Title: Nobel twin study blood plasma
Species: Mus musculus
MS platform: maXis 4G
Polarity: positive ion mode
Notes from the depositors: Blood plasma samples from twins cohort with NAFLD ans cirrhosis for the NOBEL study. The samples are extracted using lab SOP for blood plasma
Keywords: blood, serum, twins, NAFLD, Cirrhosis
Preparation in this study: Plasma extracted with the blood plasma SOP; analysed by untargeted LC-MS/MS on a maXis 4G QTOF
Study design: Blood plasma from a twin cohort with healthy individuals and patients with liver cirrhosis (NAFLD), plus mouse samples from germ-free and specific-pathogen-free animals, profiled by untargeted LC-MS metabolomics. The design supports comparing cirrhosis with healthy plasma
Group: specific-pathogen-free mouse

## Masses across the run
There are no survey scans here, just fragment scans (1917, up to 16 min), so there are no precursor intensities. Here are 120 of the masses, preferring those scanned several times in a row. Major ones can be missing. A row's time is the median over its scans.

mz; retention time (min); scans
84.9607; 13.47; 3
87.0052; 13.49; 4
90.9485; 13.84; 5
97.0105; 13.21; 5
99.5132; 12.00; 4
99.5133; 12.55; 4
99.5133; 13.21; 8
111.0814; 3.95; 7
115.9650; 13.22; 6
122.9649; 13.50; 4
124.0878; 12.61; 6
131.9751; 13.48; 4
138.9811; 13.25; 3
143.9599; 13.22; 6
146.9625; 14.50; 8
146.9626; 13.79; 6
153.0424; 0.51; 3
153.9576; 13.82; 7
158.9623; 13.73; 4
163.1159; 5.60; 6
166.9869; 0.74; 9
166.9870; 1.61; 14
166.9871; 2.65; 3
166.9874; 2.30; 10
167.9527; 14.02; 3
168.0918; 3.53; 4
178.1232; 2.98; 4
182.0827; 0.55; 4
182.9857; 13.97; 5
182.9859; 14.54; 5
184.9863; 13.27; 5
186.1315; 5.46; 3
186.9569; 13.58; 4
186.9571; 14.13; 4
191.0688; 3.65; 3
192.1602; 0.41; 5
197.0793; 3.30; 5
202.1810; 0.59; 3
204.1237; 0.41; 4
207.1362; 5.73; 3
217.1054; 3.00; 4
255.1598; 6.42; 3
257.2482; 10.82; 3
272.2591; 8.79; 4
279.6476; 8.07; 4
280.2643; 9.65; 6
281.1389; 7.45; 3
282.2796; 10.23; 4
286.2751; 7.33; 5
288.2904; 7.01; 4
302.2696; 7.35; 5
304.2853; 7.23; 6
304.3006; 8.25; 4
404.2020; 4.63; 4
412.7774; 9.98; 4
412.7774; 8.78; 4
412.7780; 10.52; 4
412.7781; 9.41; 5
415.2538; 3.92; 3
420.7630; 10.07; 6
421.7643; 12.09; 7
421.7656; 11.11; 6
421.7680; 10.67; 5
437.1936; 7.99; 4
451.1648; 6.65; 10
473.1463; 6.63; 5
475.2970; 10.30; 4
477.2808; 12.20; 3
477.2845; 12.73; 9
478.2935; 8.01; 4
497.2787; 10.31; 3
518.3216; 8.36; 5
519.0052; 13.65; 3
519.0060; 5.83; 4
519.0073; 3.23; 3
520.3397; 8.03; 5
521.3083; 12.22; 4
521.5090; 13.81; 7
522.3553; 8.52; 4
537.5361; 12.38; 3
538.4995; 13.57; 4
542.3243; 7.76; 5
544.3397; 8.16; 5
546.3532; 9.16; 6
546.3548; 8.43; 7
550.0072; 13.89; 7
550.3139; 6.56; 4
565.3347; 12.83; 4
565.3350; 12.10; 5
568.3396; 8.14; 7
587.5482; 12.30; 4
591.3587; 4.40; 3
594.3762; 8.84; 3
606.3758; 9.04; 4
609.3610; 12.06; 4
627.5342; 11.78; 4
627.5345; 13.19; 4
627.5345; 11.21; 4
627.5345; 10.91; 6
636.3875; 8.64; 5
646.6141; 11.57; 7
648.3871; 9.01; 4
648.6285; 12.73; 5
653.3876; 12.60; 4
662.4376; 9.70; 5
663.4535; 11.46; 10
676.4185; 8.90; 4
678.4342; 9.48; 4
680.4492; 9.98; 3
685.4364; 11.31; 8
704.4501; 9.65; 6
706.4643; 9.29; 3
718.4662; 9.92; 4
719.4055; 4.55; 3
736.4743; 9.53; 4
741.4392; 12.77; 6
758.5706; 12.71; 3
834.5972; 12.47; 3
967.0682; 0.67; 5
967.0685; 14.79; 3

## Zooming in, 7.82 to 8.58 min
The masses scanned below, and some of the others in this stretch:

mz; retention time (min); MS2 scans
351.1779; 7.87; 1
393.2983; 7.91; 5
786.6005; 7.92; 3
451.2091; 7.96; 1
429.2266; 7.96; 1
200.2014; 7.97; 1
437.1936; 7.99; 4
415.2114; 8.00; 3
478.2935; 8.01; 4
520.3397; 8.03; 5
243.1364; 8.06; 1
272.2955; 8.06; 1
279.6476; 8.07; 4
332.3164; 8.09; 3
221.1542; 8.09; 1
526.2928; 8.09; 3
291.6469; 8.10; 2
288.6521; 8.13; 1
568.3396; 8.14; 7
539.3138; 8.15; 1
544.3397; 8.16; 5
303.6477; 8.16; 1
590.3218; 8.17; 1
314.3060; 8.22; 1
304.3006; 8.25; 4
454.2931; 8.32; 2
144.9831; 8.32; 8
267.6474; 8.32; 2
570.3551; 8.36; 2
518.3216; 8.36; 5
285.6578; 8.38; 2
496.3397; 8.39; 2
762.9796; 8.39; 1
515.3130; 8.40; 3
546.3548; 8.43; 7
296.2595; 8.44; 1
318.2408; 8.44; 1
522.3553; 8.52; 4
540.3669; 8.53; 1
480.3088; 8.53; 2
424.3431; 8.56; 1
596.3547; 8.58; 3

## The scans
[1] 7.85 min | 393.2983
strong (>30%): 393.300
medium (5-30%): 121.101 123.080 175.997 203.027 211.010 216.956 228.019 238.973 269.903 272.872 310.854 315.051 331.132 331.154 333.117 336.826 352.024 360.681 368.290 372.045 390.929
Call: Composition C22H42NaO4+; not identified further. Another ion of the same compound would help confirm this. Much of the strong signal is not assigned to this ion.

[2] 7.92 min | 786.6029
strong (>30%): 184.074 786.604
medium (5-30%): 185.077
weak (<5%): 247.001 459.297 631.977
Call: Lipid: PC 36:2 (C44H84NO8P, [M+H]+). Sum composition; the individual chains are not resolved.
Assigned peaks: 184.074 C5H15NO4P+; 786.604 C44H85NO8P+ (precursor)

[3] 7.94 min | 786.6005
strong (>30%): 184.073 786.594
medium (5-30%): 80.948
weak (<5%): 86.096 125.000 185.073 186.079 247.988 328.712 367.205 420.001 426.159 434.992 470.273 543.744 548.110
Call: Level 3: PC 36:2 | C44H84NO8P | [M+H]+.
Assigned peaks: 86.096 C5H12N+; 125.000 C2H6O4P+; 184.073 C5H15NO4P+

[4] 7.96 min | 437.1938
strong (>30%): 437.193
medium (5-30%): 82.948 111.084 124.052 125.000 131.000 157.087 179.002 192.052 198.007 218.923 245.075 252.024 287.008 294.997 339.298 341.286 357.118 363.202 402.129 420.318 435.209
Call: Composition C24H30NaO6+; not identified further. Another ion of the same compound would help confirm this. Much of the strong signal is not assigned to this ion.

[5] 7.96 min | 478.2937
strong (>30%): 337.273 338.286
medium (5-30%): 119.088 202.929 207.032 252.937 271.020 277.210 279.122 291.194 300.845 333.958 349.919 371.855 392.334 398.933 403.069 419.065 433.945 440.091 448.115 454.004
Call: lysophosphatidylethanolamine; LPE 18:2; C23H44NO7P; [M+H]+.

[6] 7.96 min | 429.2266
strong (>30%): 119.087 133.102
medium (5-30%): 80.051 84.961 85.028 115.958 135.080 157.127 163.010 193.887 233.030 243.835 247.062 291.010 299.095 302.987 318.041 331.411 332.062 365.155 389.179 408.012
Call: Low-mass fragments fit 133.102 C10H13+, 85.028 C4H5O2+. No confident formula. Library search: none.

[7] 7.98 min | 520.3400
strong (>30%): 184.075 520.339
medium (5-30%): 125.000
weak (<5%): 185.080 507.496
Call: Likely formula C26H50NO7P ([M+H]+, ion C26H51NO7P+). Confidence 0.78. Class: Glycerophospholipids. A better scan would help confirm this.
Assigned peaks: 125.000 C2H6O4P+; 184.075 C5H15NO4P+; 520.339 C26H51NO7P+ (precursor)

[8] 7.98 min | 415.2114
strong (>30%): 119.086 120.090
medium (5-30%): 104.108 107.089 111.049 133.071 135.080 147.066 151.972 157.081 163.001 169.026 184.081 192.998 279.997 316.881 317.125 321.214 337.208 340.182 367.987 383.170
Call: Composition C24H31O6+; not identified further. Confidence 0.95.
Assigned peaks: 119.086 C9H11+; 147.066 C6H11O4+

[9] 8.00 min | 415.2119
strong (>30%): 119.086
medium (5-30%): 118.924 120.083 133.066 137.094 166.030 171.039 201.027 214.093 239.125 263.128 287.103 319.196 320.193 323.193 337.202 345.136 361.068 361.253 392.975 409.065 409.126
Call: Best ion formula, uncertain: C24H31O6+. Confidence 0.86.
Assigned peaks: 119.086 C9H11+; 133.066 C9H9O+; 345.136 C19H21O6+ (C5H10 lost)

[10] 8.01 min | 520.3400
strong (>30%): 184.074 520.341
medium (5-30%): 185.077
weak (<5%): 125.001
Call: Likely the lipid LPC 18:2 (C26H50NO7P, [M+H]+). Confidence 0.84.
Assigned peaks: 125.001 C2H6O4P+; 184.074 C5H15NO4P+; 520.341 C26H51NO7P+ (precursor)

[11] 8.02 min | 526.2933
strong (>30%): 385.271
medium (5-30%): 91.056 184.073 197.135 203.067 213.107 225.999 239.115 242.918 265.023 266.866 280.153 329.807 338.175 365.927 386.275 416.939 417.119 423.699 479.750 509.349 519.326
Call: Best ion formula, uncertain: C27H45NO7P+.

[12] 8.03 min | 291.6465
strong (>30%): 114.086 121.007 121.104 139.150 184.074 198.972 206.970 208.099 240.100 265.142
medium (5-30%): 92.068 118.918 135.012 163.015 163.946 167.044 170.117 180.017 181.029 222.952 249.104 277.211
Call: No confident formula. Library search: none.

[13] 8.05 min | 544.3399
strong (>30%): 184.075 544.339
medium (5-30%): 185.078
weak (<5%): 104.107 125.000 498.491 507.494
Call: LPC 20:4, C28H50NO7P, [M+H]+; lysophosphatidylcholine by its class-specific fragments. Double-bond position and branching are not determined.
Assigned peaks: 184.075 C5H15NO4P+; 544.339 C28H51NO7P+ (precursor)

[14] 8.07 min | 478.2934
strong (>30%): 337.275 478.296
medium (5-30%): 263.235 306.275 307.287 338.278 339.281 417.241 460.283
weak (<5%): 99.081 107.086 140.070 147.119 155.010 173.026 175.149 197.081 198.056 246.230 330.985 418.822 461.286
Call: [M+H]+ of LPE 18:2, C23H44NO7P (rule-based lipid annotation).
Assigned peaks: 107.086 C8H11+; 175.149 C13H19+; 337.275 C21H37O3+ (C2H8NO4P lost); 417.241 C21H38O6P+ (C2H7NO lost); 460.283 C23H43NO6P+ (H2O lost); 478.296 C23H45NO7P+ (precursor)

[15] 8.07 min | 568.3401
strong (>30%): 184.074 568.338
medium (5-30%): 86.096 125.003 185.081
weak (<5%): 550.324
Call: Likely the lipid LPC 22:6 (C30H50NO7P, [M+H]+). Confidence 0.77.
Assigned peaks: 86.096 C5H12N+; 184.074 C5H15NO4P+; 568.338 C30H51NO7P+ (precursor)

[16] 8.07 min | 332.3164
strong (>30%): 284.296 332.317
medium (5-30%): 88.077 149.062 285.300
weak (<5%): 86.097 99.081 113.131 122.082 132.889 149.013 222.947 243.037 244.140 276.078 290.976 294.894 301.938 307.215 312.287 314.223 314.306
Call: Best ion formula, uncertain: C19H42NO3+. Confidence 0.89.
Assigned peaks: 86.097 C5H12N+; 88.077 C4H10NO+; 99.081 C6H11O+; 122.082 C4H12NO3+; 284.296 C18H38NO+ (CH4O2 lost); 314.306 C19H40NO2+ (H2O lost); 332.317 C19H42NO3+ (precursor)

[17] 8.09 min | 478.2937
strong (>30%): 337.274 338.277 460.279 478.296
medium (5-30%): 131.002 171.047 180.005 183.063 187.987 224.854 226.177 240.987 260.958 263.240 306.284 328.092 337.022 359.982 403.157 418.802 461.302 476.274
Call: Lipid: LPE 18:2 (C23H44NO7P, [M+H]+).
Assigned peaks: 337.274 C21H37O3+ (C2H8NO4P lost); 478.296 C23H45NO7P+ (precursor)

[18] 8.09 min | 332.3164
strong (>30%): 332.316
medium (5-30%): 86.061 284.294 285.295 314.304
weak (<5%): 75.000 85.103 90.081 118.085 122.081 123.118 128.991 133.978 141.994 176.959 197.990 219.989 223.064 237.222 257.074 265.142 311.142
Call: Best ion formula, uncertain: C19H42NO3+. A better scan would help confirm this.

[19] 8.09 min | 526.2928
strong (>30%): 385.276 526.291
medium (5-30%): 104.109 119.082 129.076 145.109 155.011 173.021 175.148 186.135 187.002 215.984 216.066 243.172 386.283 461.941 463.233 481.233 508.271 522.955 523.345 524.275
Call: Lipid: LPE 22:6 (C27H44NO7P, [M+H]+). Double-bond position and branching are not determined.
Assigned peaks: 155.011 C3H8O5P+; 173.021 C3H10O6P+; 187.002 C3H8O7P+; 216.066 C12H10NO3+; 385.276 C25H37O3+ (C2H8NO4P lost); 386.283 C21H41NO3P+ (C6H4O4 lost); 526.291 C27H45NO7P+ (precursor)

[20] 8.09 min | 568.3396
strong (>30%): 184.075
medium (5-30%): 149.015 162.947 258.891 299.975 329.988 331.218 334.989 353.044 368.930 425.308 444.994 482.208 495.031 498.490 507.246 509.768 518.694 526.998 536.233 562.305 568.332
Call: Level 3: LPC 22:6 | C30H50NO7P | [M+H]+.
Assigned peaks: 184.075 C5H15NO4P+; 331.218 C20H29NO3+•; 425.308 C28H41O3+

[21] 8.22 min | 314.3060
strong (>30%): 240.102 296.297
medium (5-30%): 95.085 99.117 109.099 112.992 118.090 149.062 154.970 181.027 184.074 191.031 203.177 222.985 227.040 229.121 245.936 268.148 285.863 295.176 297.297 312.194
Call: Composition C19H40NO2+; not identified further. Much of the strong signal is not assigned to this ion.

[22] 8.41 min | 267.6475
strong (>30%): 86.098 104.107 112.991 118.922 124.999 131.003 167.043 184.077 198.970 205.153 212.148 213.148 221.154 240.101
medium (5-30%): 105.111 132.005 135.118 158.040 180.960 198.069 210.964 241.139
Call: No confident formula. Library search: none.

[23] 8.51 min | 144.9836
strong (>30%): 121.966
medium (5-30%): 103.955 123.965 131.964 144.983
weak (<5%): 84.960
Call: Reads as inorganic or metal-containing ion. Confidence 0.80.

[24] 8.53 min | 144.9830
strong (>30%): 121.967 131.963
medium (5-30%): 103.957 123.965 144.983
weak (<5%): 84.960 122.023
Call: Reads as inorganic or metal-containing ion. A better scan would help confirm this. Confidence 0.72.

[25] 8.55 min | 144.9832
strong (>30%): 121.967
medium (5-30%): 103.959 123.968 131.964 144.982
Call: Reads as inorganic or metal-containing ion. Confidence 0.80.

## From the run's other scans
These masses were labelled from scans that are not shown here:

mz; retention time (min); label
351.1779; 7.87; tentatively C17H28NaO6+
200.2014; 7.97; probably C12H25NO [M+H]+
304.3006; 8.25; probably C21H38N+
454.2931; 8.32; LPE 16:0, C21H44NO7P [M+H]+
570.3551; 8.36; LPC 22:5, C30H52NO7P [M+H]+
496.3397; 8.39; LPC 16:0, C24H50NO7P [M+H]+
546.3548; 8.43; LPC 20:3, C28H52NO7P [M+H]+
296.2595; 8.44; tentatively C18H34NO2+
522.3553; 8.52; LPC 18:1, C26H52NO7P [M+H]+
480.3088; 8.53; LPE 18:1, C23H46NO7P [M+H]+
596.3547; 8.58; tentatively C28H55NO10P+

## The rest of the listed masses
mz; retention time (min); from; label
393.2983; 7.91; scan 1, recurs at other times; probably C22H42NaO4+ (the spectrum may be mixed) (perhaps background, or a peak's tail)
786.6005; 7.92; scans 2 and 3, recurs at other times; PC 36:2, C44H84NO8P [M+H]+ (perhaps background, or a peak's tail)
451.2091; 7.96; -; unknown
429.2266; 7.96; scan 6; unknown
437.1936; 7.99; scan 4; probably C24H30NaO6+ (the spectrum may be mixed)
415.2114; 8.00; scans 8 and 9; C24H31O6+
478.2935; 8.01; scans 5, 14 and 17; LPE 18:2, C23H44NO7P [M+H]+
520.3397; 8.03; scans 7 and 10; likely LPC 18:2, C26H50NO7P [M+H]+
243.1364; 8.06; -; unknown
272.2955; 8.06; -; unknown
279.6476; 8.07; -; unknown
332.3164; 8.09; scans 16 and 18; tentatively C19H42NO3+
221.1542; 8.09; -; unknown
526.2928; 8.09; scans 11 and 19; LPE 22:6, C27H44NO7P [M+H]+
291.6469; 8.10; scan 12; unknown
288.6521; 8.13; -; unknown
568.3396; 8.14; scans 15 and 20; likely LPC 22:6, C30H50NO7P [M+H]+
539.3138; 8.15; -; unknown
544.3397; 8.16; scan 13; LPC 20:4, C28H50NO7P [M+H]+
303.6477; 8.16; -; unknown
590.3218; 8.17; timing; probably [M+Na]+ of the molecule that gives 568.3396 (likely LPC 22:6)
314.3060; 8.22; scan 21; probably C19H40NO2+ (the spectrum may be mixed)
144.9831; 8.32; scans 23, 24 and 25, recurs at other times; probably an inorganic or metal-containing ion (perhaps background, or a peak's tail)
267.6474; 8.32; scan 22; unknown
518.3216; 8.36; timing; probably [M+Na]+ of the molecule that gives 496.3397 (LPC 16:0)
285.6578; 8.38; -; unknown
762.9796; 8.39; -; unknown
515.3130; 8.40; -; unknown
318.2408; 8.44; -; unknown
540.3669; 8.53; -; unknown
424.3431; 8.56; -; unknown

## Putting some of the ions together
- At 8.14 min, 2 masses probably come from one molecule, likely LPC 22:6 (C30H50NO7P): 568.3396 [M+H]+ and 590.3218 [M+Na]+.
- At 8.39 min, 2 masses probably come from one molecule, LPC 16:0 (C24H50NO7P): 496.3397 [M+H]+ and 518.3216 [M+Na]+.